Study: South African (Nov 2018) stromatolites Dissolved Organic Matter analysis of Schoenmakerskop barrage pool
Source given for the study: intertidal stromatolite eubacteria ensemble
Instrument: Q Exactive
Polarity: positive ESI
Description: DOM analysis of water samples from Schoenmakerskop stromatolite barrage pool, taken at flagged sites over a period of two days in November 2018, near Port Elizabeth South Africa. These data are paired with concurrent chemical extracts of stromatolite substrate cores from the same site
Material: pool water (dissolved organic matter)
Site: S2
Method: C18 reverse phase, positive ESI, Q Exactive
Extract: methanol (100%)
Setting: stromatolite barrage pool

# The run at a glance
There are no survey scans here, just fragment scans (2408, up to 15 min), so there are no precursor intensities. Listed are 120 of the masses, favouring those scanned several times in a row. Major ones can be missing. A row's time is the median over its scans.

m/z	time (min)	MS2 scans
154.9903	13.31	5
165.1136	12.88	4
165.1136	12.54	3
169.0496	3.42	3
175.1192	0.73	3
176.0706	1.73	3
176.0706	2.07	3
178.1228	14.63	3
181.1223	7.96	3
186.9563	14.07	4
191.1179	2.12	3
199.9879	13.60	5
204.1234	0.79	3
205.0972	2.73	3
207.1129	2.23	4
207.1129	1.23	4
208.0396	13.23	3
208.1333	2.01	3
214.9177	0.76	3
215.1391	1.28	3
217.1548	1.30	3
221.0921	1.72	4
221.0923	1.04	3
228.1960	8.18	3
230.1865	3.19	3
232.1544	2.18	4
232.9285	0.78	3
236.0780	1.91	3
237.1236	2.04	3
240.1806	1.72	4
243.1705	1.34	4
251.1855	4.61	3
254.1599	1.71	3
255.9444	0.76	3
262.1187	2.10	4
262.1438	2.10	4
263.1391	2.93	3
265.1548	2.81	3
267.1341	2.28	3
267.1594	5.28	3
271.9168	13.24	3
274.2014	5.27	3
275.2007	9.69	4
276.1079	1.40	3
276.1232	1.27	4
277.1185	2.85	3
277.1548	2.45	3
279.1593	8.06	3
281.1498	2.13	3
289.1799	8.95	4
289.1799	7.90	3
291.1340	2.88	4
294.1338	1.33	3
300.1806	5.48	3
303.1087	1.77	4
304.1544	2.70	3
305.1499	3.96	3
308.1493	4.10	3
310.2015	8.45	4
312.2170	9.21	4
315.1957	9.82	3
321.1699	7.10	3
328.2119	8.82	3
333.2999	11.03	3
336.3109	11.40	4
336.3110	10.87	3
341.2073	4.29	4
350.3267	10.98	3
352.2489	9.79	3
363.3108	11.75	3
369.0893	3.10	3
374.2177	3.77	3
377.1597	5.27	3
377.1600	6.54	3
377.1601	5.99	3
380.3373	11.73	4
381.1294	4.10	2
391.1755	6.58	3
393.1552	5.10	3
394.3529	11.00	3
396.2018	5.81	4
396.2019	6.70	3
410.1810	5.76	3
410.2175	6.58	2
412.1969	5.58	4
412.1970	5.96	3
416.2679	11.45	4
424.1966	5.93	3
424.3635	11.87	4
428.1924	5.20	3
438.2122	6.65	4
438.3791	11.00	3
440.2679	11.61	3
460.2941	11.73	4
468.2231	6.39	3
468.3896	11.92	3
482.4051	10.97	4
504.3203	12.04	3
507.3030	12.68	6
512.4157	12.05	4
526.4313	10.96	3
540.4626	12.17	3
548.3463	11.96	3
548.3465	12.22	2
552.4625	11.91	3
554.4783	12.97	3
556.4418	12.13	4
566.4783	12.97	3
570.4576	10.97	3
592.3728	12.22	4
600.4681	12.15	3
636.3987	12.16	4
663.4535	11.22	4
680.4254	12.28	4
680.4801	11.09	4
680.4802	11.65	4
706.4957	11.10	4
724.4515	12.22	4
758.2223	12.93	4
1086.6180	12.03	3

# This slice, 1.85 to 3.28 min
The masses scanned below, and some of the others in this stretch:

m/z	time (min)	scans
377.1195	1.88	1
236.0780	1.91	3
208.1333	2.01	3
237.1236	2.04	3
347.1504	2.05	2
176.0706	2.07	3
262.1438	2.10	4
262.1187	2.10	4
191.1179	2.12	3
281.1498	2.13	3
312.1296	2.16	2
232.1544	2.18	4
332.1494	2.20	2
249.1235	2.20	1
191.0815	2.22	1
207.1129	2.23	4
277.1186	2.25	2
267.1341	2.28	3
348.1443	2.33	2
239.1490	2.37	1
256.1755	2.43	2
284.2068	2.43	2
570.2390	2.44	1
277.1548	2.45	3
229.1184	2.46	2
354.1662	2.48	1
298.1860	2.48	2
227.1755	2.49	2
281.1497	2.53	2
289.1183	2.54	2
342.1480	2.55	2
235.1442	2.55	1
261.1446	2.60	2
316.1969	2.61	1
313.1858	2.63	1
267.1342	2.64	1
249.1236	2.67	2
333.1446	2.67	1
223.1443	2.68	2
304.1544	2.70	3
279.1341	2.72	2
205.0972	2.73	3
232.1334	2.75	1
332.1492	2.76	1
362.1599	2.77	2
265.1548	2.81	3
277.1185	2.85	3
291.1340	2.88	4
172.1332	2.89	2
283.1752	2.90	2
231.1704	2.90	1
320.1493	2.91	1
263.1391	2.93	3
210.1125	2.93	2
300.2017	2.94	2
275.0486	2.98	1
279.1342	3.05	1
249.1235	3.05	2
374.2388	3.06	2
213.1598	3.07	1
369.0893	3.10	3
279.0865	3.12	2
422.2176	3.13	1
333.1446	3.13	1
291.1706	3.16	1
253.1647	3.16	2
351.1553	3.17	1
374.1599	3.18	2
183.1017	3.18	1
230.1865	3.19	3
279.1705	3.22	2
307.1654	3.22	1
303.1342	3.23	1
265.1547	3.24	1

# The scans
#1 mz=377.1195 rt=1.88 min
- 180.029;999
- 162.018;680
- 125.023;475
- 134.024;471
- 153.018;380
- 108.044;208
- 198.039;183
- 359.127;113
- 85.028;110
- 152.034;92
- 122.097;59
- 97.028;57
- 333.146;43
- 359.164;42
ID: Likely formula C14H17NO10 ([M+NH4]+, ion C14H21N2O10+). Confidence 0.98.
Peak formulas, by exact mass: 85.028 = C4H5O2+ | 97.028 = C5H5O2+ | 108.044 = C6H6NO+ | 122.097 = C8H12N+ | 125.023 = C6H5O3+ | 134.024 = C7H4NO2+ | 152.034 = C7H6NO3+ | 153.018 = C7H5O4+ | 180.029 = C8H6NO4+ | 198.039 = C8H8NO5+
Structure candidates for C14H17NO10 [M+NH4]+, most likely first: Triglochinin, N#CC(OC1OC(CO)C(O)C(O)C1O)=C(C=CC(=O)O)CC(=O)O, p=0.10 | N#CC(=CC=C(CC(=O)O)C(=O)O)OC1OC(CO)C(O)C(O)C1O, p=0.05 | none of these, p=0.85

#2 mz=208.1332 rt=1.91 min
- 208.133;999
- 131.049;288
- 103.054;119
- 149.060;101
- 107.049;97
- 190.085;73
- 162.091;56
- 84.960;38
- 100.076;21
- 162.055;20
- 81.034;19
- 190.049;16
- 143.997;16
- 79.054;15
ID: The ion is C12H18NO2+. Confidence 1.00.
Peak formulas, by exact mass: 79.054 = C6H7+ | 81.034 = C5H5O+ | 100.076 = C5H10NO+ | 103.054 = C8H7+ | 107.049 = C7H7O+ | 131.049 = C9H7O+ | 149.060 = C9H9O2+ | 162.091 = C10H12NO+ | 208.133 = precursor

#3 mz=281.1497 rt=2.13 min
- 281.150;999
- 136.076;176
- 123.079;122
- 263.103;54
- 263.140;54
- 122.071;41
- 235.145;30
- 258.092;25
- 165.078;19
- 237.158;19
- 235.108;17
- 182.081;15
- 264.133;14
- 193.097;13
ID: Likely formula C14H20N2O4 ([M+H]+, ion C14H21N2O4+). Confidence 0.95. Class: Carboxylic acids and derivatives.
Peak formulas, by exact mass: 136.076 = C8H10NO+ | 165.078 = C9H11NO2+• | 182.081 = C9H12NO3+ | 193.097 = C10H13N2O2+ | 235.108 = C12H15N2O3+ | 235.145 = C13H19N2O2+ | 263.140 = C14H19N2O3+ | 281.150 = precursor

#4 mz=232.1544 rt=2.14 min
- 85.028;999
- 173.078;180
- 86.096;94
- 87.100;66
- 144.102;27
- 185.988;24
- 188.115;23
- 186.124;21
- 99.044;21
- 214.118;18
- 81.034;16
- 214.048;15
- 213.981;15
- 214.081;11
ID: The ion is C11H22NO4+. Confidence 1.00. Class: Fatty Acyls.
Peak formulas, by exact mass: 85.028 = C4H5O2+ | 86.096 = C5H12N+

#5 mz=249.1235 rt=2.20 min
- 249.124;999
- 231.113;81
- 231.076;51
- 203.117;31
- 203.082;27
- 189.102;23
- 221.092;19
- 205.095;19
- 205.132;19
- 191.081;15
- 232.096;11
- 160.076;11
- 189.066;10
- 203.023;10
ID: The ion is C13H17N2O3+. Confidence 1.00.
Peak formulas, by exact mass: 160.076 = C10H10NO+ | 189.066 = C10H9N2O2+ | 189.102 = C11H13N2O+ | 191.081 = C10H11N2O2+ | 203.082 = C11H11N2O2+ | 203.117 = C12H15N2O+ | 221.092 = C11H13N2O3+ | 231.113 = C13H15N2O2+ | 232.096 = C13H14NO3+ | 249.124 = precursor

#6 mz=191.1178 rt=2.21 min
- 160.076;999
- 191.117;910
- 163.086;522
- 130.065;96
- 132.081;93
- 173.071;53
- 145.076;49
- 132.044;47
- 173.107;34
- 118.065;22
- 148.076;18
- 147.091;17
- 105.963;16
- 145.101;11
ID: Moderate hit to alline, CN1CCC2(O)c3ccccc3NC12; C11H14N2O as [M+H]+. The formula is firmer than the structure.
Peak formulas, by exact mass: 118.065 = C8H8N+ | 130.065 = C9H8N+ | 132.044 = C8H6NO+ | 132.081 = C9H10N+ | 148.076 = C9H10NO+ | 160.076 = C10H10NO+ | 173.107 = C11H13N2+ | 191.117 = precursor

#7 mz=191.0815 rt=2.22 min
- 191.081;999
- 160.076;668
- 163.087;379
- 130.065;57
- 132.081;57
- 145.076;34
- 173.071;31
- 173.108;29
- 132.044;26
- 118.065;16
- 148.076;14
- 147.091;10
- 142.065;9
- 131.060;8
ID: The ion is C10H11N2O2+.

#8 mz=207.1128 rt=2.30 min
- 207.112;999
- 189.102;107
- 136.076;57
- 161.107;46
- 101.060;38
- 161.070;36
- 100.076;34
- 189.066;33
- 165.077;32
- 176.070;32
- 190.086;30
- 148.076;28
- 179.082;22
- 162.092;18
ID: The ion is C11H15N2O2+. Confidence 0.99.
Peak formulas, by exact mass: 100.076 = C5H10NO+ | 101.060 = C5H9O2+ | 136.076 = C8H10NO+ | 148.076 = C9H10NO+ | 161.070 = C9H9N2O+ | 161.107 = C10H13N2+ | 162.092 = C10H12NO+ | 176.070 = C10H10NO2+ | 179.082 = C9H11N2O2+ | 189.102 = C11H13N2O+ | 190.086 = C11H12NO2+ | 207.112 = precursor

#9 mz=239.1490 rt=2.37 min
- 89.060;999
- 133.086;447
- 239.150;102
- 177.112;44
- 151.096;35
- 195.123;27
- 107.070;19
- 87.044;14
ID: The ion is C10H23O6+. May be an in-source fragment. Confidence 1.00.
Peak formulas, by exact mass: 89.060 = C4H9O2+ | 133.086 = C6H13O3+ | 177.112 = C8H17O4+ | 239.150 = precursor

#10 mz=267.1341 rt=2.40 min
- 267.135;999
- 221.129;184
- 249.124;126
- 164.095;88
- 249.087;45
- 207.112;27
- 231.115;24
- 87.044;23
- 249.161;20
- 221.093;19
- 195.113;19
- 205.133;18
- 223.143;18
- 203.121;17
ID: Likely formula C13H18N2O4 ([M+H]+, ion C13H19N2O4+). Confidence 0.73.
Peak formulas, by exact mass: 87.044 = C4H7O2+ | 164.095 = C9H12N2O+• | 195.113 = C10H15N2O2+ | 205.133 = C12H17N2O+ | 207.112 = C11H15N2O2+ | 221.093 = C11H13N2O3+ | 221.129 = C12H17N2O2+ | 223.143 = C12H19N2O2+ | 249.124 = C13H17N2O3+ | 267.135 = precursor

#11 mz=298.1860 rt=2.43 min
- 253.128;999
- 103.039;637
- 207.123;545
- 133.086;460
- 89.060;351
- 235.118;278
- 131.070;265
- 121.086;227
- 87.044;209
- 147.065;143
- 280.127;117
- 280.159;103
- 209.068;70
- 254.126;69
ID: Likely formula C12H24O7 ([M+NH4]+, ion C12H28NO7+). Confidence 0.95.
Peak formulas, by exact mass: 87.044 = C4H7O2+ | 89.060 = C4H9O2+ | 103.039 = C4H7O3+ | 121.086 = C5H13O3+ | 131.070 = C6H11O3+ | 133.086 = C6H13O3+ | 147.065 = C6H11O4+ | 207.123 = C9H19O5+ | 235.118 = C10H19O6+ | 253.128 = C10H21O7+
Structure candidates for C12H24O7 [M+NH4]+, most likely first: CCOC(=O)COCCOCCOCCOCCO, p=0.48 | none of these, p=0.52

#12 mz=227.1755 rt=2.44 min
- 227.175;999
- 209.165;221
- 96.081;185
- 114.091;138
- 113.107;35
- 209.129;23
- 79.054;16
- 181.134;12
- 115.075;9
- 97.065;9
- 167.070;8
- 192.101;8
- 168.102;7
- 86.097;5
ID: The ion is C12H23N2O2+. Confidence 0.99.
Peak formulas, by exact mass: 79.054 = C6H7+ | 96.081 = C6H10N+ | 113.107 = C6H13N2+ | 114.091 = C6H12NO+ | 115.075 = C6H11O2+ | 181.134 = C10H17N2O+ | 209.165 = C12H21N2O+ | 227.175 = precursor

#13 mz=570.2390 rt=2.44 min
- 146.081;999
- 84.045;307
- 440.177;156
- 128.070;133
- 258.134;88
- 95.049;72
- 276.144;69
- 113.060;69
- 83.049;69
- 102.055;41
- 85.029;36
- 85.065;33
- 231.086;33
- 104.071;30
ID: Ion formula probably C23H40NO15+. Confidence 0.82.
Peak formulas, by exact mass: 83.049 = C5H7O+ | 84.045 = C4H6NO+ | 95.049 = C6H7O+ | 102.055 = C4H8NO2+ | 113.060 = C6H9O2+ | 128.070 = C6H10NO2+ | 146.081 = C6H12NO3+ | 258.134 = C12H20NO5+ | 276.144 = C12H22NO6+ | 440.177 = C17H30NO12+

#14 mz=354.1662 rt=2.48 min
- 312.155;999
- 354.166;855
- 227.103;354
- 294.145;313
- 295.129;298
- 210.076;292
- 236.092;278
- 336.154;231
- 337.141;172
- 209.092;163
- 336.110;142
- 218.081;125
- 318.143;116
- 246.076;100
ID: The ion is C16H24N3O6+. Confidence 0.94.
Peak formulas, by exact mass: 209.092 = C10H13N2O3+ | 210.076 = C10H12NO4+ | 218.081 = C12H12NO3+ | 227.103 = C10H15N2O4+ | 236.092 = C12H14NO4+ | 246.076 = C13H12NO4+ | 294.145 = C14H20N3O4+ | 295.129 = C14H19N2O5+ | 312.155 = C14H22N3O5+ | 354.166 = precursor

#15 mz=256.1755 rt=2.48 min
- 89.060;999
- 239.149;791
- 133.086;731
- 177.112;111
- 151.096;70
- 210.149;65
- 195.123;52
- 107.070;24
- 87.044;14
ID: pentaethylene glycol, OCCOCCOCCOCCOCCO; C10H22O6, [M+NH4]+. No standard was run. Confidence 0.91.
Peak formulas, by exact mass: 89.060 = C4H9O2+ (*CCOCCO) | 133.086 = C6H13O3+ (*CCOCCOCCO) | 151.096 = C6H15O4+ (*OCCOCCOCCO) | 177.112 = C8H17O4+ (*CCOCCOCCOCCO) | 195.123 = C8H19O5+ (*OCCOCCOCCOCCO) | 239.149 = C10H23O6+
Structure candidates for C10H22O6 [M+NH4]+, most likely first: pentaethylene glycol, OCCOCCOCCOCCOCCO, p=0.91 | none of these, p=0.09

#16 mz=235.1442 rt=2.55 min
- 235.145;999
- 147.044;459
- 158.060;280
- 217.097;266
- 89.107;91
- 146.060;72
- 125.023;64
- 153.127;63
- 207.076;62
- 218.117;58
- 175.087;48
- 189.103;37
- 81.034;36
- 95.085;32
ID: The ion is C13H19N2O2+. Confidence 0.94.
Peak formulas, by exact mass: 81.034 = C5H5O+ | 89.107 = C4H13N2+ | 95.085 = C7H11+ | 146.060 = C9H8NO+ | 147.044 = C9H7O2+ | 153.127 = C10H17O+ | 158.060 = C10H8NO+ | 175.087 = C10H11N2O+ | 189.103 = C11H13N2O+ | 218.117 = C13H16NO2+ | 235.145 = precursor

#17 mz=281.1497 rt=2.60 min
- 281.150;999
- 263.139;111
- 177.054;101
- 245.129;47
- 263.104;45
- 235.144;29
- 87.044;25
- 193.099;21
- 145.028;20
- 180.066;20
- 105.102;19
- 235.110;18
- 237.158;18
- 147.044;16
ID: Likely formula C14H20N2O4 ([M+H]+, ion C14H21N2O4+). Confidence 0.75.
Peak formulas, by exact mass: 87.044 = C4H7O2+ | 105.102 = C4H13N2O+ | 145.028 = C9H5O2+ | 147.044 = C9H7O2+ | 177.054 = C10H9O3+ | 180.066 = C9H10NO3+ | 235.144 = C13H19N2O2+ | 245.129 = C14H17N2O2+ | 263.139 = C14H19N2O3+ | 281.150 = precursor

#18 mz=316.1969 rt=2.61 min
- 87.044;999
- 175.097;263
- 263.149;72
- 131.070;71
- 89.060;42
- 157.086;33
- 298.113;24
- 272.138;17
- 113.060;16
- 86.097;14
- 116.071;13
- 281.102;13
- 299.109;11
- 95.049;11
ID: Ion formula probably C12H30NO8+. Confidence 0.66.
Peak formulas, by exact mass: 87.044 = C4H7O2+ | 89.060 = C4H9O2+ | 131.070 = C6H11O3+ | 263.149 = C12H23O6+

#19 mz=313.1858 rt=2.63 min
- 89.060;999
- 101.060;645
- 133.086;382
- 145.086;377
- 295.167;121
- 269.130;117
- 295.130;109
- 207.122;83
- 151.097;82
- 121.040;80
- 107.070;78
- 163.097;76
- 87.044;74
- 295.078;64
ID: Small ions: 163.097 C7H15O4+, 151.097 C6H15O4+, 133.086 C6H13O3+, 107.070 C4H11O3+, 101.060 C5H9O2+, 89.060 C4H9O2+, 87.044 C4H7O2+. Candidate ion formulas, none certain: C13H29O8+ 0.43.

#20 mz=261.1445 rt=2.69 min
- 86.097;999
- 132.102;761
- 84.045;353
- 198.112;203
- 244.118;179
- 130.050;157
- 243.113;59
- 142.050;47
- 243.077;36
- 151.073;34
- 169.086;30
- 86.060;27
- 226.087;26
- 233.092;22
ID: gamma-Glutamylleucine, C11H20N2O5, [M+H]+, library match (level 2). SMILES CC(C)CC(NC(=O)CCC(N)C(=O)O)C(=O)O A positional isomer or stereoisomer could give the same spectrum.
Peak formulas, by exact mass: 84.045 = C4H6NO+ | 86.060 = C4H8NO+ | 86.097 = C5H12N+ | 130.050 = C5H8NO3+ | 132.102 = C6H14NO2+ | 142.050 = C6H8NO3+ | 169.086 = C9H13O3+ | 198.112 = C10H16NO3+ | 244.118 = C11H18NO5+

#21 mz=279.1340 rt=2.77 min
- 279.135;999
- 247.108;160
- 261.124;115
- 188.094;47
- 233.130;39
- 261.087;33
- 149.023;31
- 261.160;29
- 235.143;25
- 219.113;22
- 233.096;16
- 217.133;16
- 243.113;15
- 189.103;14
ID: Likely formula C14H18N2O4 ([M+H]+, ion C14H19N2O4+). Confidence 0.75.
Peak formulas, by exact mass: 149.023 = C8H5O3+ | 188.094 = C11H12N2O+• | 189.103 = C11H13N2O+ | 217.133 = C13H17N2O+ | 219.113 = C12H15N2O2+ | 235.143 = C13H19N2O2+ | 243.113 = C14H15N2O2+ | 247.108 = C13H15N2O3+ | 261.124 = C14H17N2O3+ | 279.135 = precursor

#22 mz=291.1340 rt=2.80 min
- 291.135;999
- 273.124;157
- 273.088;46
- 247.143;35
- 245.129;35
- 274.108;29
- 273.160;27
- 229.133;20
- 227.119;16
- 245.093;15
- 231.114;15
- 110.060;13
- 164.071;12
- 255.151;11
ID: The ion is C15H19N2O4+. Confidence 0.98.
Peak formulas, by exact mass: 110.060 = C6H8NO+ | 164.071 = C9H10NO2+ | 227.119 = C14H15N2O+ | 229.133 = C14H17N2O+ | 245.129 = C14H17N2O2+ | 247.143 = C14H19N2O2+ | 273.124 = C15H17N2O3+ | 291.135 = precursor

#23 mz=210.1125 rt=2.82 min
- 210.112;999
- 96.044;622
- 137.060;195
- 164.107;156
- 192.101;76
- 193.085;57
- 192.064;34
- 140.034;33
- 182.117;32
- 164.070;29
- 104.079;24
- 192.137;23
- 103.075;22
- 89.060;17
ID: Likely formula C11H15NO3 ([M+H]+, ion C11H16NO3+). Confidence 0.89.
Peak formulas, by exact mass: 96.044 = C5H6NO+ | 137.060 = C8H9O2+ | 140.034 = C6H6NO3+ | 164.070 = C9H10NO2+ | 164.107 = C10H14NO+ | 182.117 = C10H16NO2+ | 192.101 = C11H14NO2+ | 210.112 = precursor

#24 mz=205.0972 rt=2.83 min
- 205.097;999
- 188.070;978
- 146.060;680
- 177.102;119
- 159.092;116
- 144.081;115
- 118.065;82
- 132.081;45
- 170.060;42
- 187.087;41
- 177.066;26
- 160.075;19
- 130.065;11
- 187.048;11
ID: [M+H]+ of Tryptophan (C11H12N2O2); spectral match. NC(Cc1c[nH]c2ccccc12)C(=O)O The spectrum does not separate it from O=C(O)CNCc1c[nH]c2ccccc12.
Peak formulas, by exact mass: 118.065 = C8H8N+ | 130.065 = C9H8N+ | 132.081 = C9H10N+ | 144.081 = C10H10N+ | 146.060 = C9H8NO+ | 159.092 = C10H11N2+ | 160.075 = C10H10NO+ | 170.060 = C11H8NO+ | 188.070 = C11H10NO2+ | 205.097 = precursor

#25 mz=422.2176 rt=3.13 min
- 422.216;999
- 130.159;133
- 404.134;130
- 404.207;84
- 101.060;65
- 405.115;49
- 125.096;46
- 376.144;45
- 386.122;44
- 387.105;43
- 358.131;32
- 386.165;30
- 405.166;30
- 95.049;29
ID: Ion formula probably C22H32NO7+. Confidence 0.70.
Peak formulas, by exact mass: 95.049 = C6H7O+ | 101.060 = C5H9O2+ | 125.096 = C8H13O+ | 130.159 = C8H20N+ | 404.207 = C22H30NO6+ | 422.216 = precursor

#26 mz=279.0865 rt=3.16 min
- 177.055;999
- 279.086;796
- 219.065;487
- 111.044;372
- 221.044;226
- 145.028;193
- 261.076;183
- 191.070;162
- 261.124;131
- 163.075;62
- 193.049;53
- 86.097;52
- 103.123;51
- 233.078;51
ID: Likely formula C14H14O6 ([M+H]+, ion C14H15O6+). Confidence 0.79.
Peak formulas, by exact mass: 111.044 = C6H7O2+ | 145.028 = C9H5O2+ | 163.075 = C10H11O2+ | 177.055 = C10H9O3+ | 191.070 = C11H11O3+ | 193.049 = C10H9O4+ | 219.065 = C12H11O4+ | 221.044 = C11H9O5+ | 261.076 = C14H13O5+ | 279.086 = precursor
Structure candidates for C14H14O6 [M+H]+, most likely first: COc1cc(C=CC(=O)O)ccc1OC(=O)CC(C)=O (in silico), p=0.09 | COc1cc(C=CC(=O)OC(=O)CC(C)=O)ccc1O, p=0.03 | none of these, p=0.88

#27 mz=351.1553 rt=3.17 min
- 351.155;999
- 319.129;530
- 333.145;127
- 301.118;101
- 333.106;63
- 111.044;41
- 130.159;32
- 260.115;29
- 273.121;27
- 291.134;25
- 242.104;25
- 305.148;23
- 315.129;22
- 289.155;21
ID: Ion formula probably C17H23N2O6+. Confidence 0.85.
Peak formulas, by exact mass: 111.044 = C6H7O2+ | 289.155 = C16H21N2O3+ | 291.134 = C15H19N2O4+ | 301.118 = C16H17N2O4+ | 319.129 = C16H19N2O5+ | 333.145 = C17H21N2O5+ | 351.155 = precursor

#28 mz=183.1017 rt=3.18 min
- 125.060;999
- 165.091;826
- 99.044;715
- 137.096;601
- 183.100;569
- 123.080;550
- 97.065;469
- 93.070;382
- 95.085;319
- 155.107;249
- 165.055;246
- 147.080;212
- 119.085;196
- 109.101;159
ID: The ion is C10H15O3+. Confidence 1.00.
Peak formulas, by exact mass: 93.070 = C7H9+ | 95.085 = C7H11+ | 97.065 = C6H9O+ | 99.044 = C5H7O2+ | 109.101 = C8H13+ | 119.085 = C9H11+ | 123.080 = C8H11O+ | 125.060 = C7H9O2+ | 137.096 = C9H13O+ | 147.080 = C10H11O+ | 155.107 = C9H15O2+ | 165.091 = C10H13O2+ | 183.100 = precursor

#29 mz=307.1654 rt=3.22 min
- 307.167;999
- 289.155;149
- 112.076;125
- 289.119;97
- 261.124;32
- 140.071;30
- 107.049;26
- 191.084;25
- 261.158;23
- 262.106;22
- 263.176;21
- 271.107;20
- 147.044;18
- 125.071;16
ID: The ion is C16H23N2O4+. Confidence 0.95.
Peak formulas, by exact mass: 107.049 = C7H7O+ | 112.076 = C6H10NO+ | 125.071 = C6H9N2O+ | 140.071 = C7H10NO2+ | 147.044 = C9H7O2+ | 289.155 = C16H21N2O3+ | 307.167 = precursor

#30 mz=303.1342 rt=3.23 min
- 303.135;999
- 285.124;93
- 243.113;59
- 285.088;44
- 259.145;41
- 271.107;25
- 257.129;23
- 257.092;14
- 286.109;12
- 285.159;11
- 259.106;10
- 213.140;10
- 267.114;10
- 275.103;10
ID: The ion is C16H19N2O4+. Confidence 0.98.
Peak formulas, by exact mass: 243.113 = C14H15N2O2+ | 257.092 = C14H13N2O3+ | 257.129 = C15H17N2O2+ | 259.145 = C15H19N2O2+ | 271.107 = C15H15N2O3+ | 275.103 = C14H15N2O4+ | 285.124 = C16H17N2O3+ | 303.135 = precursor

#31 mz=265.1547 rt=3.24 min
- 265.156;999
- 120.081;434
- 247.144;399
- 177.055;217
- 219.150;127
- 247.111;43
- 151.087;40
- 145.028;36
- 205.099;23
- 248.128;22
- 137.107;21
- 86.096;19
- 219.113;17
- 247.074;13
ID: Likely formula C14H20N2O3 ([M+H]+, ion C14H21N2O3+). Confidence 0.94.
Peak formulas, by exact mass: 86.096 = C5H12N+ | 120.081 = C8H10N+ | 137.107 = C8H13N2+ | 145.028 = C9H5O2+ | 151.087 = C8H11N2O+ | 177.055 = C10H9O3+ | 219.113 = C12H15N2O2+ | 219.150 = C13H19N2O+ | 247.144 = C14H19N2O2+ | 248.128 = C14H18NO3+ | 265.156 = precursor

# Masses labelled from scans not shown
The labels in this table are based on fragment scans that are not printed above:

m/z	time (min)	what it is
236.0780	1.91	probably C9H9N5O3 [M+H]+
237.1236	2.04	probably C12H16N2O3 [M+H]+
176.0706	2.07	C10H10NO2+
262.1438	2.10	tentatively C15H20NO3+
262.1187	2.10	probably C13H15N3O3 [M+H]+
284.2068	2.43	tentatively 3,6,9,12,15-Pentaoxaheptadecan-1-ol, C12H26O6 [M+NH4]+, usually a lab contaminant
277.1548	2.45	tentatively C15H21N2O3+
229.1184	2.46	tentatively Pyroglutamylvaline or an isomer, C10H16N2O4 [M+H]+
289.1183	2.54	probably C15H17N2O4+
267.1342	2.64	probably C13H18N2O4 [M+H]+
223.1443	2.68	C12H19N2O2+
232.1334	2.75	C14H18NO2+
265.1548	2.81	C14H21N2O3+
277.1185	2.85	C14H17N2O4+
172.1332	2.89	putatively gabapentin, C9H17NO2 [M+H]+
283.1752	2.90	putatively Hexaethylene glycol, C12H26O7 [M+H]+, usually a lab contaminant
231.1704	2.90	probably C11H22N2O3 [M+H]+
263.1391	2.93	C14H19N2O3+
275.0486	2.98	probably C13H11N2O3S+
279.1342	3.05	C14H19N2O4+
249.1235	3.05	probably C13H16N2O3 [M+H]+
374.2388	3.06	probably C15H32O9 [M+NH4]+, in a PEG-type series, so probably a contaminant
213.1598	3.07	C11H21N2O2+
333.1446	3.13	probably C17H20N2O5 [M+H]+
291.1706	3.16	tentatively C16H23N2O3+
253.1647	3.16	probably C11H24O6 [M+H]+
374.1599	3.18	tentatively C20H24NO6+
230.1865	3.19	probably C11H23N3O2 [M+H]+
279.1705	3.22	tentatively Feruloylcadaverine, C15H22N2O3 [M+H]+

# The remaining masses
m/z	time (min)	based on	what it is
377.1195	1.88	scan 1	probably C14H17NO10 [M+NH4]+
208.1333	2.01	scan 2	C12H18NO2+
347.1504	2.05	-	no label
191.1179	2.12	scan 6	tentatively alline or an isomer, C11H14N2O [M+H]+
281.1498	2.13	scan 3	probably C14H20N2O4 [M+H]+
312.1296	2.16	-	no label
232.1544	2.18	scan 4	C11H22NO4+
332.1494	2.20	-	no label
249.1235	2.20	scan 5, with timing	probably [M+H-H2O]+ of the molecule that gives 267.1341 (C13H18N2O4)
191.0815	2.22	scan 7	probably C10H11N2O2+
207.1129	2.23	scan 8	C11H15N2O2+
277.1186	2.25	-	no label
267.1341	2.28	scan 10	probably C13H18N2O4 [M+H]+
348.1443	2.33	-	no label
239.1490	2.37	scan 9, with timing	probably [M+H]+ of the molecule that gives 256.1755 (pentaethylene glycol), usually a lab contaminant
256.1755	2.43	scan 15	pentaethylene glycol, C10H22O6 [M+NH4]+, usually a lab contaminant
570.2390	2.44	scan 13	tentatively C23H40NO15+
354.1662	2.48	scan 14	C16H24N3O6+
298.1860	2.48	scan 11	probably C12H24O7 [M+NH4]+
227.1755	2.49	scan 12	C12H23N2O2+
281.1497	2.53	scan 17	probably C14H20N2O4 [M+H]+
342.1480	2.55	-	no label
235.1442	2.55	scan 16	C13H19N2O2+
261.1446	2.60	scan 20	putatively gamma-Glutamylleucine or an isomer, C11H20N2O5 [M+H]+
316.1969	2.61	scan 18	tentatively C12H30NO8+
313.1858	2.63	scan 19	no label
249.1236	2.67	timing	probably [M+H-H2O]+ of the molecule that gives 267.1342 (C13H18N2O4)
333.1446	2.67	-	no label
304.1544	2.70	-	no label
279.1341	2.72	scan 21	probably C14H18N2O4 [M+H]+
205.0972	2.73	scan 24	putatively Tryptophan or an isomer, C11H12N2O2 [M+H]+
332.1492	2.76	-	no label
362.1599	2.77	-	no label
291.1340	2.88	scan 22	C15H19N2O4+
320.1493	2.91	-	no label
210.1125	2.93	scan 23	probably C11H15NO3 [M+H]+
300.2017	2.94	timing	probably [M+NH4]+ of the molecule that gives 283.1752 (putatively Hexaethylene glycol), usually a lab contaminant
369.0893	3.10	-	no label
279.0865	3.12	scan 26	probably C14H14O6 [M+H]+
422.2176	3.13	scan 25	tentatively C22H32NO7+
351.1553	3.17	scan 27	tentatively C17H23N2O6+
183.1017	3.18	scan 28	C10H15O3+
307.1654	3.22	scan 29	C16H23N2O4+
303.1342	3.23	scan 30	C16H19N2O4+
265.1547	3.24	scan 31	probably C14H20N2O3 [M+H]+

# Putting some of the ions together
- At 2.28 min, 2 masses probably come from one molecule, C13H18N2O4: 267.1341 [M+H]+ and 249.1235 [M+H-H2O]+.
- At 2.43 min, 2 masses probably come from one molecule, pentaethylene glycol (C10H22O6), usually a lab contaminant: 256.1755 [M+NH4]+ and 239.1490 [M+H]+.
- At 2.64 min, 2 masses probably come from one molecule, C13H18N2O4: 267.1342 [M+H]+ and 249.1236 [M+H-H2O]+.
- At 2.90 min, 2 masses probably come from one molecule, putatively Hexaethylene glycol (C12H26O7), usually a lab contaminant: 283.1752 [M+H]+ and 300.2017 [M+NH4]+.